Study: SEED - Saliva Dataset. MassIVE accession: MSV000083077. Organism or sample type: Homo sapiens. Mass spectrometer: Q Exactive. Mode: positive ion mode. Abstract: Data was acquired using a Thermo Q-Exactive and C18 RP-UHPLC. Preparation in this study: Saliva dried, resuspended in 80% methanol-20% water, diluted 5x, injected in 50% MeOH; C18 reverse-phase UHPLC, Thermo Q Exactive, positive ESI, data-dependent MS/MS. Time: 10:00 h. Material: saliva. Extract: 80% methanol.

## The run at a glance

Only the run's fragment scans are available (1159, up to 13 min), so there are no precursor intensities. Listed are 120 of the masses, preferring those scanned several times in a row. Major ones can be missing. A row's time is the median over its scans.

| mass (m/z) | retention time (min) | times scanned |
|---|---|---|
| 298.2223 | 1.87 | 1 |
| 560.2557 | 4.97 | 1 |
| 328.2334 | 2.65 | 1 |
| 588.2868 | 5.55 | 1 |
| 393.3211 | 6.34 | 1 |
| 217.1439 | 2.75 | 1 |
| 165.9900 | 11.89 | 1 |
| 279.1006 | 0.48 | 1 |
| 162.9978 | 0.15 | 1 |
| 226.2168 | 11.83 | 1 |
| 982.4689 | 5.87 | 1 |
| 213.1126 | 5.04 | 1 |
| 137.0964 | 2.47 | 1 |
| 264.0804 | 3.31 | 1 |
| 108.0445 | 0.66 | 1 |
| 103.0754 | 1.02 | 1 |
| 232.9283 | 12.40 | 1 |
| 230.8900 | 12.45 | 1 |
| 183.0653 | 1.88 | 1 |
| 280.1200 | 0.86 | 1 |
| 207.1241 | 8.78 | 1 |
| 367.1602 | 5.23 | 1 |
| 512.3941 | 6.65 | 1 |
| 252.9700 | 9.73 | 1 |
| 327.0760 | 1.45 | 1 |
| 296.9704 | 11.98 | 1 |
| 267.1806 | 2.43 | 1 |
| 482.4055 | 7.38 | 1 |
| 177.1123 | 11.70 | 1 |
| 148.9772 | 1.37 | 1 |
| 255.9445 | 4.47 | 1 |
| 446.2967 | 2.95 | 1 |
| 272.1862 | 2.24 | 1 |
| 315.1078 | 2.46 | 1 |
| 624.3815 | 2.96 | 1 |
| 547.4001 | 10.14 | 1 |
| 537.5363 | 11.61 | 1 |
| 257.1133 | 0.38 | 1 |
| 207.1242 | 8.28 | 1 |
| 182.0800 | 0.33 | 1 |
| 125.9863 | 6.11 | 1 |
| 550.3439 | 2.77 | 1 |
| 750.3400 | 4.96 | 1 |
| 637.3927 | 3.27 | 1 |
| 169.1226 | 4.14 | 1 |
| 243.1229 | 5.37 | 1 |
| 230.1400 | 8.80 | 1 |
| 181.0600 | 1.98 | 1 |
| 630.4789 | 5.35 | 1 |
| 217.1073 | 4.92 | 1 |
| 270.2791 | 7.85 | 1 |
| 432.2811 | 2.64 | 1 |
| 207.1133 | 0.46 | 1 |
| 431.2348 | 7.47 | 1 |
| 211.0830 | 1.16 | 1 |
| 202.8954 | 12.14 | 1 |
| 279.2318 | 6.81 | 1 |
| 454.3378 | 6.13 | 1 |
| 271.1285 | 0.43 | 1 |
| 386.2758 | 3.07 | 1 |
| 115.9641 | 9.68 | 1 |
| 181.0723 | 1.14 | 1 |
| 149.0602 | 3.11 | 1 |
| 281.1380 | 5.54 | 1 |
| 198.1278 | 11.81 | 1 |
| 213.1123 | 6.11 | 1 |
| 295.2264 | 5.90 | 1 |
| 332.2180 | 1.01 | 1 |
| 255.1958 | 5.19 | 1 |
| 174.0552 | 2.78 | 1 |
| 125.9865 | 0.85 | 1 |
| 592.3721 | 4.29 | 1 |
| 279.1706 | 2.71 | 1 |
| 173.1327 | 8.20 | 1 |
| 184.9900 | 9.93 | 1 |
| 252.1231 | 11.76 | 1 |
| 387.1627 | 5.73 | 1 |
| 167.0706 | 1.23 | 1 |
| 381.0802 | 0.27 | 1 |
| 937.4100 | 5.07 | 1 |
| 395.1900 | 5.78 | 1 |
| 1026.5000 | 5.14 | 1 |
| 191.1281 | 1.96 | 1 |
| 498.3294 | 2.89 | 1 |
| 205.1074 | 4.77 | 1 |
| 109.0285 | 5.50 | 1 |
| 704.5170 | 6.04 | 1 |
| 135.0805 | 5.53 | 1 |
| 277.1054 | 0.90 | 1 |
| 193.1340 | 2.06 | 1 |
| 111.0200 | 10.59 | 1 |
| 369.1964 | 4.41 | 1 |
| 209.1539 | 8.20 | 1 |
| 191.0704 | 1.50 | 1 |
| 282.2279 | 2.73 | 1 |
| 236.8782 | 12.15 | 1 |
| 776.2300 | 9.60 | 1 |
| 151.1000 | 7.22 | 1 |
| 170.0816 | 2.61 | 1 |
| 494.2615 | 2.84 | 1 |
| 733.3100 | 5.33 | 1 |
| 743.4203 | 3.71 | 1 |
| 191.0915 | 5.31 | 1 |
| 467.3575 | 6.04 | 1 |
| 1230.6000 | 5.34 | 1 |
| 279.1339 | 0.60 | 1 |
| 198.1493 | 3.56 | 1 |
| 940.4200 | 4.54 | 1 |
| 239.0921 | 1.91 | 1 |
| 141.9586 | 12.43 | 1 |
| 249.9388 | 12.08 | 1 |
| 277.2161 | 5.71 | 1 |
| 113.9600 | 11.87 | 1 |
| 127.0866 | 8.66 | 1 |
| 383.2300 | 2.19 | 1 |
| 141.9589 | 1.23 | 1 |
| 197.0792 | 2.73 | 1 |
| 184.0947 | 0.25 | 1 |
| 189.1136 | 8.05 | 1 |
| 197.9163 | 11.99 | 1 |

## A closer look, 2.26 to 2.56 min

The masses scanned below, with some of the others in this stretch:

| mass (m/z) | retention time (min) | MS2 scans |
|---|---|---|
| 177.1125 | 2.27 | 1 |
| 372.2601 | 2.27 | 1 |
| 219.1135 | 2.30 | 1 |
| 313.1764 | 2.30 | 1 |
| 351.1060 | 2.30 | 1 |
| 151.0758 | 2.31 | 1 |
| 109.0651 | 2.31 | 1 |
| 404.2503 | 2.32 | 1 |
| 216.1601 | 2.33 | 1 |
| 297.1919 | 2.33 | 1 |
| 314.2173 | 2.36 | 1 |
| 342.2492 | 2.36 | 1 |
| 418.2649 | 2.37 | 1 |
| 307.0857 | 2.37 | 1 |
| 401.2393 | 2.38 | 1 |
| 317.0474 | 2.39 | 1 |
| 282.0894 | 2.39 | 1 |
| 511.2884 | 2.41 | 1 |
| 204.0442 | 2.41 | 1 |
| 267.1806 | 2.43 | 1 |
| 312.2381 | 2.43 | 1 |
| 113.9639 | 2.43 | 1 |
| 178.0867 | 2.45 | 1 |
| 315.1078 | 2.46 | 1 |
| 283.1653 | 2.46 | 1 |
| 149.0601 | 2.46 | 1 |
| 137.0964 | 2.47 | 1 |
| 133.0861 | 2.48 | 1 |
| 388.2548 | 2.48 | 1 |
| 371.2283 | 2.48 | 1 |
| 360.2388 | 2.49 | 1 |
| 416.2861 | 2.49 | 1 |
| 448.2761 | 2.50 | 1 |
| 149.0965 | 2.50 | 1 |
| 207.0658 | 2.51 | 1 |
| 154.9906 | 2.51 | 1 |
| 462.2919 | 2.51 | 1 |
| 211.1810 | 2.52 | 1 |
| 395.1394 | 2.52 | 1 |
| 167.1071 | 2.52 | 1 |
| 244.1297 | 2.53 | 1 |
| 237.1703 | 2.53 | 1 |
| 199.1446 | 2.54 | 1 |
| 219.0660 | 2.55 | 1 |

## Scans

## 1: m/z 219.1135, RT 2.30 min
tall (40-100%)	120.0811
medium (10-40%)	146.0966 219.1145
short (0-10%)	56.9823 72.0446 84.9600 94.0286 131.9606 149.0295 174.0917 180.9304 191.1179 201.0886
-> The ion is C12H15N2O2+. Estimated probability 1.00. Class: Carboxylic acids and derivatives.
Possible structures for C12H14N2O2 [M+H]+ (probability):
  Cyclo(L-Phe-Ala), CC1NC(=O)C(Cc2ccccc2)NC1=O 0.46
  not listed 0.54
Peak assignments:
  219.1145 C12H15N2O2+ (precursor)
  191.1179 C11H15N2O+ (loss of CO)
  146.0966 C10H12N+ (loss of C2H3NO2)
  120.0811 C8H10N+ (loss of C4H5NO2)

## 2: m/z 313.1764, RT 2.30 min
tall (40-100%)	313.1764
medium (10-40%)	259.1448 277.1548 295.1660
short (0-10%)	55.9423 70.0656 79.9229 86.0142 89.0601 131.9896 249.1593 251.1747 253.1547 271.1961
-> Likely formula C15H24N2O5 ([M+H]+, ion C15H25N2O5+). Estimated probability 0.83.
Peak assignments:
  313.1764 C15H25N2O5+ (precursor)
  295.1660 C15H23N2O4+ (loss of H2O)
  277.1548 C15H21N2O3+ (loss of 2 H2O)
  259.1448 C15H19N2O2+ (loss of 3 H2O)
  253.1547 C13H21N2O3+ (loss of C2H4O2)
  249.1593 C14H21N2O2+ (loss of CH2O2 + H2O)
  89.0601 C4H9O2+
  70.0656 C4H8N+

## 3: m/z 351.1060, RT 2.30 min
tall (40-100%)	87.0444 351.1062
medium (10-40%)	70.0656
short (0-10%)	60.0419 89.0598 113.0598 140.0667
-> Fragments with one fitting formula: 113.0598 C6H9O2+, 89.0598 C4H9O2+, 87.0444 C4H7O2+, 70.0656 C4H8N+. Commonly read as 70.0656 (proline immonium), though other structures fit.

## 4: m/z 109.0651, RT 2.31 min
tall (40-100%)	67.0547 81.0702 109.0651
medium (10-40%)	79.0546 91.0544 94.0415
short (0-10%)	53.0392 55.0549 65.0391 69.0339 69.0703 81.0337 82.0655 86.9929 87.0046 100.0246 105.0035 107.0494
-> The ion is C7H9O+. Estimated probability 1.00.
Peak assignments:
  109.0651 C7H9O+ (precursor)
  94.0415 C6H6O+•
  91.0544 C7H7+ (loss of H2O)
  81.0702 C6H9+ (loss of CO)
  81.0337 C5H5O+ (loss of C2H4)
  79.0546 C6H7+ (loss of CH2O)
  67.0547 C5H7+ (loss of C2H2O)
  53.0392 C4H5+ (loss of C3H4O)

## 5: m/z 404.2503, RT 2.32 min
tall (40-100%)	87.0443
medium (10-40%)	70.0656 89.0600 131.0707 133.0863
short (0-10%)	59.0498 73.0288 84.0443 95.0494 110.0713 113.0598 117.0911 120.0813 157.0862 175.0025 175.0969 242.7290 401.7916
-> Fragments with one fitting formula: 133.0863 C6H13O3+, 131.0707 C6H11O3+, 113.0598 C6H9O2+, 89.0600 C4H9O2+, 87.0443 C4H7O2+, 70.0656 C4H8N+. Commonly read as 89.0600 (polyethylene glycol unit), though other structures fit.

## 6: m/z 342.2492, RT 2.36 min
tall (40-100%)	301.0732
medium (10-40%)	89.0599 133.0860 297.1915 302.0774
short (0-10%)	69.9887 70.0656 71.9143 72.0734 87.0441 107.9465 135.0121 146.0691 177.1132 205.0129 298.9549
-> Best ion formula, uncertain: C15H36NO7+. Much of the strong signal is not assigned to this ion.

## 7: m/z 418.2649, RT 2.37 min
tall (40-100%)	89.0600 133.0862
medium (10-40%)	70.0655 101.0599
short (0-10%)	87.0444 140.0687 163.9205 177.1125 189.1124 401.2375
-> The ion is C17H40NO10+. Estimated probability 1.00. Class: Glycerolipids.
Peak assignments:
  401.2375 C17H37O10+ (loss of NH3)
  189.1124 C9H17O4+
  177.1125 C8H17O4+
  133.0862 C6H13O3+
  101.0599 C5H9O2+
  89.0600 C4H9O2+
  87.0444 C4H7O2+

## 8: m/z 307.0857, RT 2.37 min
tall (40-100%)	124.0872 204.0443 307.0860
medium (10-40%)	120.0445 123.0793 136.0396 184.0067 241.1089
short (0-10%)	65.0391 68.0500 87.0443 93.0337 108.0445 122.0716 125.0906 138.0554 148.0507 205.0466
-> Likely Cc1cc(C)nc(NS(=O)(=O)c2ccc(NC=O)cc2)n1 (C13H14N4O3S, [M+H]+). Estimated probability 0.73. Class: Benzene and substituted derivatives.
Possible structures for C13H14N4O3S [M+H]+ (probability):
  Cc1cc(C)nc(NS(=O)(=O)c2ccc(NC=O)cc2)n1 0.73
  not listed 0.27
Peak assignments:
  307.0860 C13H15N4O3S+ (precursor)
  241.1089 C13H13N4O+ (loss of H2O2S)
  204.0443 C6H10N3O3S+ (loss of C7H5N)
  184.0067 C7H6NO3S+ (piece *S(=O)(=O)c1ccc(NC=O)cc1)
  148.0507 C7H6N3O+ (loss of C6H9NO2S)
  138.0554 C7H8NO2+ (loss of C6H7N3OS)
  136.0396 C7H6NO2+ (loss of C6H9N3OS)
  124.0872 C6H10N3+ (piece *Nc1nc(C)cc(C)n1)
  123.0793 C6H9N3+•
  122.0716 C6H8N3+ (piece *Nc1nc(C)cc(C)n1)
  120.0445 C7H6NO+ (piece *c1ccc(NC=O)cc1)
  108.0445 C6H6NO+ (loss of C7H9N3O2S)
  93.0337 C6H5O+
  87.0443 C4H7O2+
  68.0500 C4H6N+
  65.0391 C5H5+

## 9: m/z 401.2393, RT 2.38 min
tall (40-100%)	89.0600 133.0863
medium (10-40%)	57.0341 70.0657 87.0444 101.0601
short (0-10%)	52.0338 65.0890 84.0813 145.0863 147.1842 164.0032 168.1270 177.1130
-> Fragments with one fitting formula: 145.0863 C7H13O3+, 133.0863 C6H13O3+, 101.0601 C5H9O2+, 89.0600 C4H9O2+, 87.0444 C4H7O2+, 70.0657 C4H8N+, 57.0341 C3H5O+. Commonly read as 133.0863 (polyethylene glycol unit), 89.0600 (polyethylene glycol unit), though other structures fit. Ranked ion formulas (unconfirmed): C18H33N4O6+, score 0.37.

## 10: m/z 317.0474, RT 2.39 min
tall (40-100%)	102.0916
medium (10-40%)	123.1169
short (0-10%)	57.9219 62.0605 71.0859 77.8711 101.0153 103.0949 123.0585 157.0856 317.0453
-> Fragments with one fitting formula: 102.0916 C5H12NO+, 71.0859 C5H11+, 62.0605 C2H8NO+.

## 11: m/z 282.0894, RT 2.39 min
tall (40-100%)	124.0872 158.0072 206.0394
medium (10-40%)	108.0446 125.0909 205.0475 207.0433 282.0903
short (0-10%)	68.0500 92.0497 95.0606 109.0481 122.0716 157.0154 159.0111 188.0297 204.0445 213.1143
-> Best ion formula, uncertain: C15H17KNO2+. Another ion of the same compound would help confirm this.

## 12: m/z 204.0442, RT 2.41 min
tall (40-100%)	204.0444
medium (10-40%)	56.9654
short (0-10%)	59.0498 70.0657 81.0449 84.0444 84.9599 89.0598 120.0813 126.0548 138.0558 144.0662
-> Best ion formula, uncertain: C6H10N3O3S+. Another ion of the same compound would help confirm this.

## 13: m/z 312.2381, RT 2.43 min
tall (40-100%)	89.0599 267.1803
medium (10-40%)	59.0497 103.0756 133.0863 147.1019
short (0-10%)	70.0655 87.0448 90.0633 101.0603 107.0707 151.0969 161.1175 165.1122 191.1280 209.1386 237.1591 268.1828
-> Likely formula C14H30O6 ([M+NH4]+, ion C14H34NO6+). A better scan would help confirm this. Estimated probability 0.77.
Peak assignments:
  267.1803 C12H27O6+ (loss of C2H7N)
  165.1122 C7H17O4+ (loss of C7H17NO2)
  161.1175 C8H17O3+
  151.0969 C6H15O4+ (loss of C8H19NO2)
  147.1019 C7H15O3+
  133.0863 C6H13O3+
  103.0756 C5H11O2+
  89.0599 C4H9O2+
  59.0497 C3H7O+

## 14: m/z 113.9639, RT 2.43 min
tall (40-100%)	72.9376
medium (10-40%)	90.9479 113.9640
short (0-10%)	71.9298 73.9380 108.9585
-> Probably not a sample metabolite as such: iron adduct ion, FeC2H4NO+. Estimated probability 0.97.

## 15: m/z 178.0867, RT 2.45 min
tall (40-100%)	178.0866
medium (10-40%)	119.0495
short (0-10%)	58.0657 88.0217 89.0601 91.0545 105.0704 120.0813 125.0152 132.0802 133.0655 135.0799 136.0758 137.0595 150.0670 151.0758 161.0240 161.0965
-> The ion is C10H12NO2+. Estimated probability 1.00.
Possible structures for C10H13NO3 [M+H-H2O]+ (probability):
  N-Acetyldopamine, CC(=O)NCCc1ccc(O)c(O)c1 0.46
  Tyrosine methyl ester, COC(=O)C(N)Cc1ccc(O)cc1 0.06
  not listed 0.48
Peak assignments:
  178.0866 C10H12NO2+ (precursor)
  151.0758 C9H11O2+ (loss of HCN)
  137.0595 C8H9O2+ (loss of C2H3N)
  136.0758 C8H10NO+ (loss of C2H2O)
  135.0799 C9H11O+ (loss of HNCO)
  133.0655 C9H9O+ (loss of CH3NO)
  132.0802 C9H10N+ (loss of CH2O2)
  120.0813 C8H10N+ (loss of C2H2O2)
  119.0495 C8H7O+ (loss of C2H5NO)
  105.0704 C8H9+ (loss of C2H3NO2)
  91.0545 C7H7+ (loss of C3H5NO2)
  58.0657 C3H8N+ (loss of C7H4O2)

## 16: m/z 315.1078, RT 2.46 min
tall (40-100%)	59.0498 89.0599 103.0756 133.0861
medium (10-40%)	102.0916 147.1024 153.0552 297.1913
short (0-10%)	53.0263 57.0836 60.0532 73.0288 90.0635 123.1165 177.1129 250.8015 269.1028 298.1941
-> Best ion formula, uncertain: C14H19O8+. Estimated probability 0.51.
Peak assignments:
  269.1028 C13H17O6+ (loss of CH2O2)
  153.0552 C8H9O3+ (loss of C6H10O5)
  147.1024 C7H15O3+ (loss of C7H4O5)
  133.0861 C6H13O3+ (loss of C8H6O5)
  123.1165 C9H15+ (loss of C5H4O8)
  103.0756 C5H11O2+
  89.0599 C4H9O2+
  59.0498 C3H7O+

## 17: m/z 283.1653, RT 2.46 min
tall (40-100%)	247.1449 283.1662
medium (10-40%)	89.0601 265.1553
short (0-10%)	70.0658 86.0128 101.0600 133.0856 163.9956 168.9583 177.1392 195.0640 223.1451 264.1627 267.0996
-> Likely formula C14H22N2O4 ([M+H]+, ion C14H23N2O4+). Estimated probability 0.84.
Peak assignments:
  283.1662 C14H23N2O4+ (precursor)
  265.1553 C14H21N2O3+ (loss of H2O)
  247.1449 C14H19N2O2+ (loss of 2 H2O)
  223.1451 C12H19N2O2+ (loss of C2H4O2)
  177.1392 C11H17N2+ (loss of C3H6O4)
  101.0600 C5H9O2+ (loss of C9H14N2O2)
  70.0658 C4H8N+

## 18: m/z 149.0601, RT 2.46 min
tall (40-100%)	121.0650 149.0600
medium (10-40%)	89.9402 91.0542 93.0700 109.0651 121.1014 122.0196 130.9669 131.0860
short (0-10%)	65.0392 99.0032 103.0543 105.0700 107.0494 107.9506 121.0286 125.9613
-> Likely formula C9H8O2 ([M+H]+, ion C9H9O2+). Estimated probability 0.83.
Peak assignments:
  149.0600 C9H9O2+ (precursor)
  121.0650 C8H9O+ (loss of CO)
  107.0494 C7H7O+ (loss of C2H2O)
  105.0700 C8H9+ (loss of CO2)
  103.0543 C8H7+ (loss of CH2O2)
  93.0700 C7H9+ (loss of C2O2)
  91.0542 C7H7+ (loss of C2H2O2)

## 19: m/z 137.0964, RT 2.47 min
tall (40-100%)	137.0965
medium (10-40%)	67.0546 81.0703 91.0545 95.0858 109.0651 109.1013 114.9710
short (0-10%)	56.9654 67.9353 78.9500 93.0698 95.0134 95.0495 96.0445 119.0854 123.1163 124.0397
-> The ion is C9H13O+. Estimated probability 1.00.
Possible structures for C9H12O [M+H]+ (probability):
  1-Phenyl-1-propanol, CCC(O)c1ccccc1 0.18
  4-ethylbenzyl alcohol, CCc1ccc(CO)cc1 0.05
  (2-ethylphenyl)methanol, CCc1ccccc1CO 0.03
  not listed 0.74
Peak assignments:
  137.0965 C9H13O+ (precursor)
  119.0854 C9H11+ (loss of H2O)
  109.1013 C8H13+ (loss of CO)
  109.0651 C7H9O+ (loss of C2H4)
  95.0858 C7H11+ (loss of C2H2O)
  95.0495 C6H7O+ (loss of C3H6)
  93.0698 C7H9+ (loss of C2H4O)
  91.0545 C7H7+ (loss of C2H6O)
  81.0703 C6H9+ (loss of C3H4O)
  67.0546 C5H7+ (loss of C4H6O)

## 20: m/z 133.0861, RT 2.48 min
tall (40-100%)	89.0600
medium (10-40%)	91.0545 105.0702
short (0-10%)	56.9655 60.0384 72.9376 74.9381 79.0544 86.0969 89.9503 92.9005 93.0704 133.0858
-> The ion is C6H13O3+. Estimated probability 0.99.
Peak assignments:
  133.0858 C6H13O3+ (precursor)
  89.0600 C4H9O2+ (loss of C2H4O)

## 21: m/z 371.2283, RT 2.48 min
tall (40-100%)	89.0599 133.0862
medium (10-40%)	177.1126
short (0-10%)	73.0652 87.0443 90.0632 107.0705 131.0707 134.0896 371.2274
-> Best structure, with high confidence: Octaethylene glycol, OCCOCCOCCOCCOCCOCCOCCOCCO (C16H34O9, [M+H]+). Estimated probability 0.92. Class: Organooxygen compounds.
Possible structures for C16H34O9 [M+H]+ (probability):
  Octaethylene glycol, OCCOCCOCCOCCOCCOCCOCCOCCO 0.92
  not listed 0.08
Peak assignments:
  371.2274 C16H35O9+ (precursor)
  177.1126 C8H17O4+ (piece *CCOCCOCCOCCO)
  133.0862 C6H13O3+ (piece *CCOCCOCCO)
  89.0599 C4H9O2+ (piece *CCOCCO)

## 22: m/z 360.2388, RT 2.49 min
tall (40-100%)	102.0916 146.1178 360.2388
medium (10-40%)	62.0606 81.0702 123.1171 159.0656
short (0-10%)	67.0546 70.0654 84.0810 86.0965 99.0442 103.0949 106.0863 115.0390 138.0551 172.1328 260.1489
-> Likely formula C18H33NO6 ([M+H]+, ion C18H34NO6+). Estimated probability 0.99.
Possible structures for C18H33NO6 [M+H]+ (probability):
  COC(=O)CCC(=O)OC1CC(C)(C)N(OCC(C)(C)O)C(C)(C)C1 0.04
  CC(C)(O)CON1C(C)(C)CC(OC(=O)CCCC(=O)O)CC1(C)C 0.03
  CC1(C)CC(O)CC(C)(C)N1CCOCCOC(=O)CCCC(=O)O (in silico) 0.03
  not listed 0.90
Peak assignments:
  360.2388 C18H34NO6+ (precursor)
  159.0656 C7H11O4+
  146.1178 C7H16NO2+
  138.0551 C7H8NO2+
  123.1171 C9H15+
  115.0390 C5H7O3+
  106.0863 C4H12NO2+
  102.0916 C5H12NO+
  99.0442 C5H7O2+
  84.0810 C5H10N+
  81.0702 C6H9+
  70.0654 C4H8N+
  62.0606 C2H8NO+

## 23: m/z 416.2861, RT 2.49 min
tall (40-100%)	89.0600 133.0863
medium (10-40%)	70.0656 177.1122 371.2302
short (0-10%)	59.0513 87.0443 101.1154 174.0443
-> Best ion formula, uncertain: C18H42NO9+. Estimated probability 0.84. Class: Organooxygen compounds.
Peak assignments:
  177.1122 C8H17O4+
  133.0863 C6H13O3+
  89.0600 C4H9O2+
  87.0443 C4H7O2+

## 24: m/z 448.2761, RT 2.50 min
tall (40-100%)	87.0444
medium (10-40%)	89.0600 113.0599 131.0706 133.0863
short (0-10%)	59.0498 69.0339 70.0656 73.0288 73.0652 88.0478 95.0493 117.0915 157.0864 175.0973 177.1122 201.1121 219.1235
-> Best ion formula, uncertain: C18H42NO11+. Estimated probability 0.66.
Peak assignments:
  219.1235 C10H19O5+
  175.0973 C8H15O4+
  157.0864 C8H13O3+
  133.0863 C6H13O3+
  131.0706 C6H11O3+
  113.0599 C6H9O2+
  89.0600 C4H9O2+
  87.0444 C4H7O2+
  73.0288 C3H5O2+

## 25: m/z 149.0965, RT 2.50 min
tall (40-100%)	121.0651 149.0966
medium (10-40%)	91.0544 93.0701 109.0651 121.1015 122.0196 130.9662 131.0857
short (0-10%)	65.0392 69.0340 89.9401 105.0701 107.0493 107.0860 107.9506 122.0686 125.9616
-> The ion is C10H13O+. Estimated probability 1.00.
Peak assignments:
  149.0966 C10H13O+ (precursor)
  131.0857 C10H11+ (loss of H2O)
  121.1015 C9H13+ (loss of CO)
  121.0651 C8H9O+ (loss of C2H4)
  109.0651 C7H9O+ (loss of C3H4)
  107.0860 C8H11+ (loss of C2H2O)
  107.0493 C7H7O+ (loss of C3H6)
  105.0701 C8H9+ (loss of C2H4O)
  93.0701 C7H9+ (loss of C3H4O)
  91.0544 C7H7+ (loss of C3H6O)
  69.0340 C4H5O+ (loss of C6H8)
  65.0392 C5H5+ (loss of C5H8O)

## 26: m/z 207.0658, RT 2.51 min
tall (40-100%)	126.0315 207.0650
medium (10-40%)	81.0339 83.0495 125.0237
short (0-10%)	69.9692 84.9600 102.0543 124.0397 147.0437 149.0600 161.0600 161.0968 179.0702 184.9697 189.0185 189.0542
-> The ion is C11H11O4+. Estimated probability 0.95.
Peak assignments:
  207.0650 C11H11O4+ (precursor)
  189.0542 C11H9O3+ (loss of H2O)
  179.0702 C10H11O3+ (loss of CO)
  161.0600 C10H9O2+ (loss of CH2O2)
  147.0437 C9H7O2+ (loss of C2H4O2)
  126.0315 C6H6O3+•
  125.0237 C6H5O3+ (loss of C5H6O)
  83.0495 C5H7O+ (loss of C6H4O3)
  81.0339 C5H5O+ (loss of C6H6O3)

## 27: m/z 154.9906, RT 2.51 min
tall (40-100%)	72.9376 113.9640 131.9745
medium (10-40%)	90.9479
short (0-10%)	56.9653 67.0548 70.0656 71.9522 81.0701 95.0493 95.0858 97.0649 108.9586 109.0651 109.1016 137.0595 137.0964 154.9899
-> Reads as inorganic or metal-containing ion. Estimated probability 0.80.

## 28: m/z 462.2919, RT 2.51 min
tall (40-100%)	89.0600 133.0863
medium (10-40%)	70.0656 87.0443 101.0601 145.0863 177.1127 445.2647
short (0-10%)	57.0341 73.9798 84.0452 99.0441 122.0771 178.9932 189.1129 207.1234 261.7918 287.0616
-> Likely formula C19H40O11 ([M+NH4]+, ion C19H44NO11+). Estimated probability 0.97. Class: Glycerolipids.
Possible structures for C19H40O11 [M+NH4]+ (probability):
  OCCOCCOCCOCCOCC(O)COCCOCCOCCOCCO (in silico) 0.06
  OCCOCCOCCOCCOCCOCC(O)COCCOCCOCCO (in silico) 0.05
  not listed 0.89
Peak assignments:
  445.2647 C19H41O11+ (loss of NH3)
  177.1127 C8H17O4+
  145.0863 C7H13O3+
  133.0863 C6H13O3+
  101.0601 C5H9O2+
  89.0600 C4H9O2+
  87.0443 C4H7O2+
  57.0341 C3H5O+

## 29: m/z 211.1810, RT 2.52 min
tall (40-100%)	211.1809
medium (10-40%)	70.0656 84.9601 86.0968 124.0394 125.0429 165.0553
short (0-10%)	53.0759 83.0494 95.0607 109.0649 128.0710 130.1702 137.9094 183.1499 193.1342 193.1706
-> Best ion formula, uncertain: C12H23N2O+. A better scan would help confirm this.

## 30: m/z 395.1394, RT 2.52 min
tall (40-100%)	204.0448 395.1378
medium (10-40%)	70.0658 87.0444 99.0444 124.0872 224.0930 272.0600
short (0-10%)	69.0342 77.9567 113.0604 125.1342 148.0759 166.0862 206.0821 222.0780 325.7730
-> Likely formula C17H22N4O5S ([M+H]+, ion C17H23N4O5S+). Estimated probability 0.82. Class: Benzene and substituted derivatives. A better scan would help confirm this.
Peak assignments:
  395.1378 C17H23N4O5S+ (precursor)
  272.0600 C11H14NO5S+ (loss of C6H9N3)
  224.0930 C11H14NO4+ (loss of C6H9N3OS)
  206.0821 C11H12NO3+ (loss of C6H11N3O2S)
  166.0862 C9H12NO2+
  148.0759 C9H10NO+
  124.0872 C6H10N3+
  113.0604 C6H9O2+
  99.0444 C5H7O2+
  87.0444 C4H7O2+
  70.0658 C4H8N+
  69.0342 C4H5O+

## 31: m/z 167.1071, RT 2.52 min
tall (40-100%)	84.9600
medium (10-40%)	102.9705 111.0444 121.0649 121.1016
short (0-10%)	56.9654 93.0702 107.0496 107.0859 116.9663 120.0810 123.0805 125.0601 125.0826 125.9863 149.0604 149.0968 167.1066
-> Likely formula C10H14O2 ([M+H]+, ion C10H15O2+). Much of the strong signal is not assigned to this ion.

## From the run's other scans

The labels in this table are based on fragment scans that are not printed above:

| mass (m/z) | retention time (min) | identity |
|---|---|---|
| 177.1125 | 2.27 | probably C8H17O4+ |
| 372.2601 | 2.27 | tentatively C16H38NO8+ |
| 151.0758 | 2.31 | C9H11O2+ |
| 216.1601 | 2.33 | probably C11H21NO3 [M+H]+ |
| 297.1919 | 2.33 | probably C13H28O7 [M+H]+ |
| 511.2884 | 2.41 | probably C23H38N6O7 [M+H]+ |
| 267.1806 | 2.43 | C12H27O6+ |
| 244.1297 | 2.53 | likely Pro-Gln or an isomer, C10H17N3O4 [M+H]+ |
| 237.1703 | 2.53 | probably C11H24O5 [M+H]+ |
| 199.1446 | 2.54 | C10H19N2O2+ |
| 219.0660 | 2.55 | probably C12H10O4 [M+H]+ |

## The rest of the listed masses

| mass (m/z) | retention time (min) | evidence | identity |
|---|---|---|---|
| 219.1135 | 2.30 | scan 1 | C12H15N2O2+ |
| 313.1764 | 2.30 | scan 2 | probably C15H24N2O5 [M+H]+ |
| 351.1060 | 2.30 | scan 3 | unknown |
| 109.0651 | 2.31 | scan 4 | C7H9O+ |
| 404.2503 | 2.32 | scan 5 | unknown |
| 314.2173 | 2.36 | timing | probably [M+NH4]+ of the molecule that gives 297.1919 (C13H28O7) |
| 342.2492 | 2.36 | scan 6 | tentatively C15H36NO7+ (the spectrum may be mixed) |
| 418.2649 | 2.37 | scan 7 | C17H40NO10+ |
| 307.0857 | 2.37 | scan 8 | likely Cc1cc(C)nc(NS(=O)(=O)c2ccc(NC=O)cc2)n1, C13H14N4O3S [M+H]+ |
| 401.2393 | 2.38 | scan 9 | unknown |
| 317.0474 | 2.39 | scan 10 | unknown |
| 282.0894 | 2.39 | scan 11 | tentatively C15H17KNO2+ |
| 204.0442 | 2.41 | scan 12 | tentatively C6H10N3O3S+ |
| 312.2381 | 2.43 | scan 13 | probably C14H30O6 [M+NH4]+ |
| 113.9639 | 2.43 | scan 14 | probably an iron adduct ion |
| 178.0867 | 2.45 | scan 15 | C10H12NO2+ |
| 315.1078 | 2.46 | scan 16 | tentatively C14H19O8+ |
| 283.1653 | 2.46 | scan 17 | probably C14H22N2O4 [M+H]+ |
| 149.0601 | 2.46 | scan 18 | probably C9H8O2 [M+H]+ |
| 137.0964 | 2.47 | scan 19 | C9H13O+ |
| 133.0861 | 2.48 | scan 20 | C6H13O3+ |
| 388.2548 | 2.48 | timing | probably [M+NH4]+ of the molecule that gives 371.2283 (Octaethylene glycol), usually a lab contaminant |
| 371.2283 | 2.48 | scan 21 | Octaethylene glycol, C16H34O9 [M+H]+, usually a lab contaminant |
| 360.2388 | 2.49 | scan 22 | probably C18H33NO6 [M+H]+ |
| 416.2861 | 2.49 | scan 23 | tentatively C18H42NO9+ |
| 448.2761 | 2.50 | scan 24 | tentatively C18H42NO11+ |
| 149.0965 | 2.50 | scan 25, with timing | probably [M+H-H2O]+ of the molecule that gives 167.1071 (C10H14O2) |
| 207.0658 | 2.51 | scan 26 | C11H11O4+ |
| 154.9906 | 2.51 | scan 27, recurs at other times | probably an inorganic or metal-containing ion (perhaps background, or a peak's tail) |
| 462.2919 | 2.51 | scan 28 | probably C19H40O11 [M+NH4]+ |
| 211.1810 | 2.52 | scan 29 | tentatively C12H23N2O+ |
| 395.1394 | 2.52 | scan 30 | probably C17H22N4O5S [M+H]+ |
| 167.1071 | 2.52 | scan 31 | probably C10H14O2 [M+H]+ (the spectrum may be mixed) |

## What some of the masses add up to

- At 2.33 min, 2 masses probably come from one molecule, C13H28O7: 297.1919 [M+H]+ and 314.2173 [M+NH4]+.
- At 2.48 min, 2 masses probably come from one molecule, Octaethylene glycol (C16H34O9), usually a lab contaminant: 371.2283 [M+H]+ and 388.2548 [M+NH4]+.
- At 2.52 min, 2 masses probably come from one molecule, C10H14O2: 167.1071 [M+H]+ and 149.0965 [M+H-H2O]+.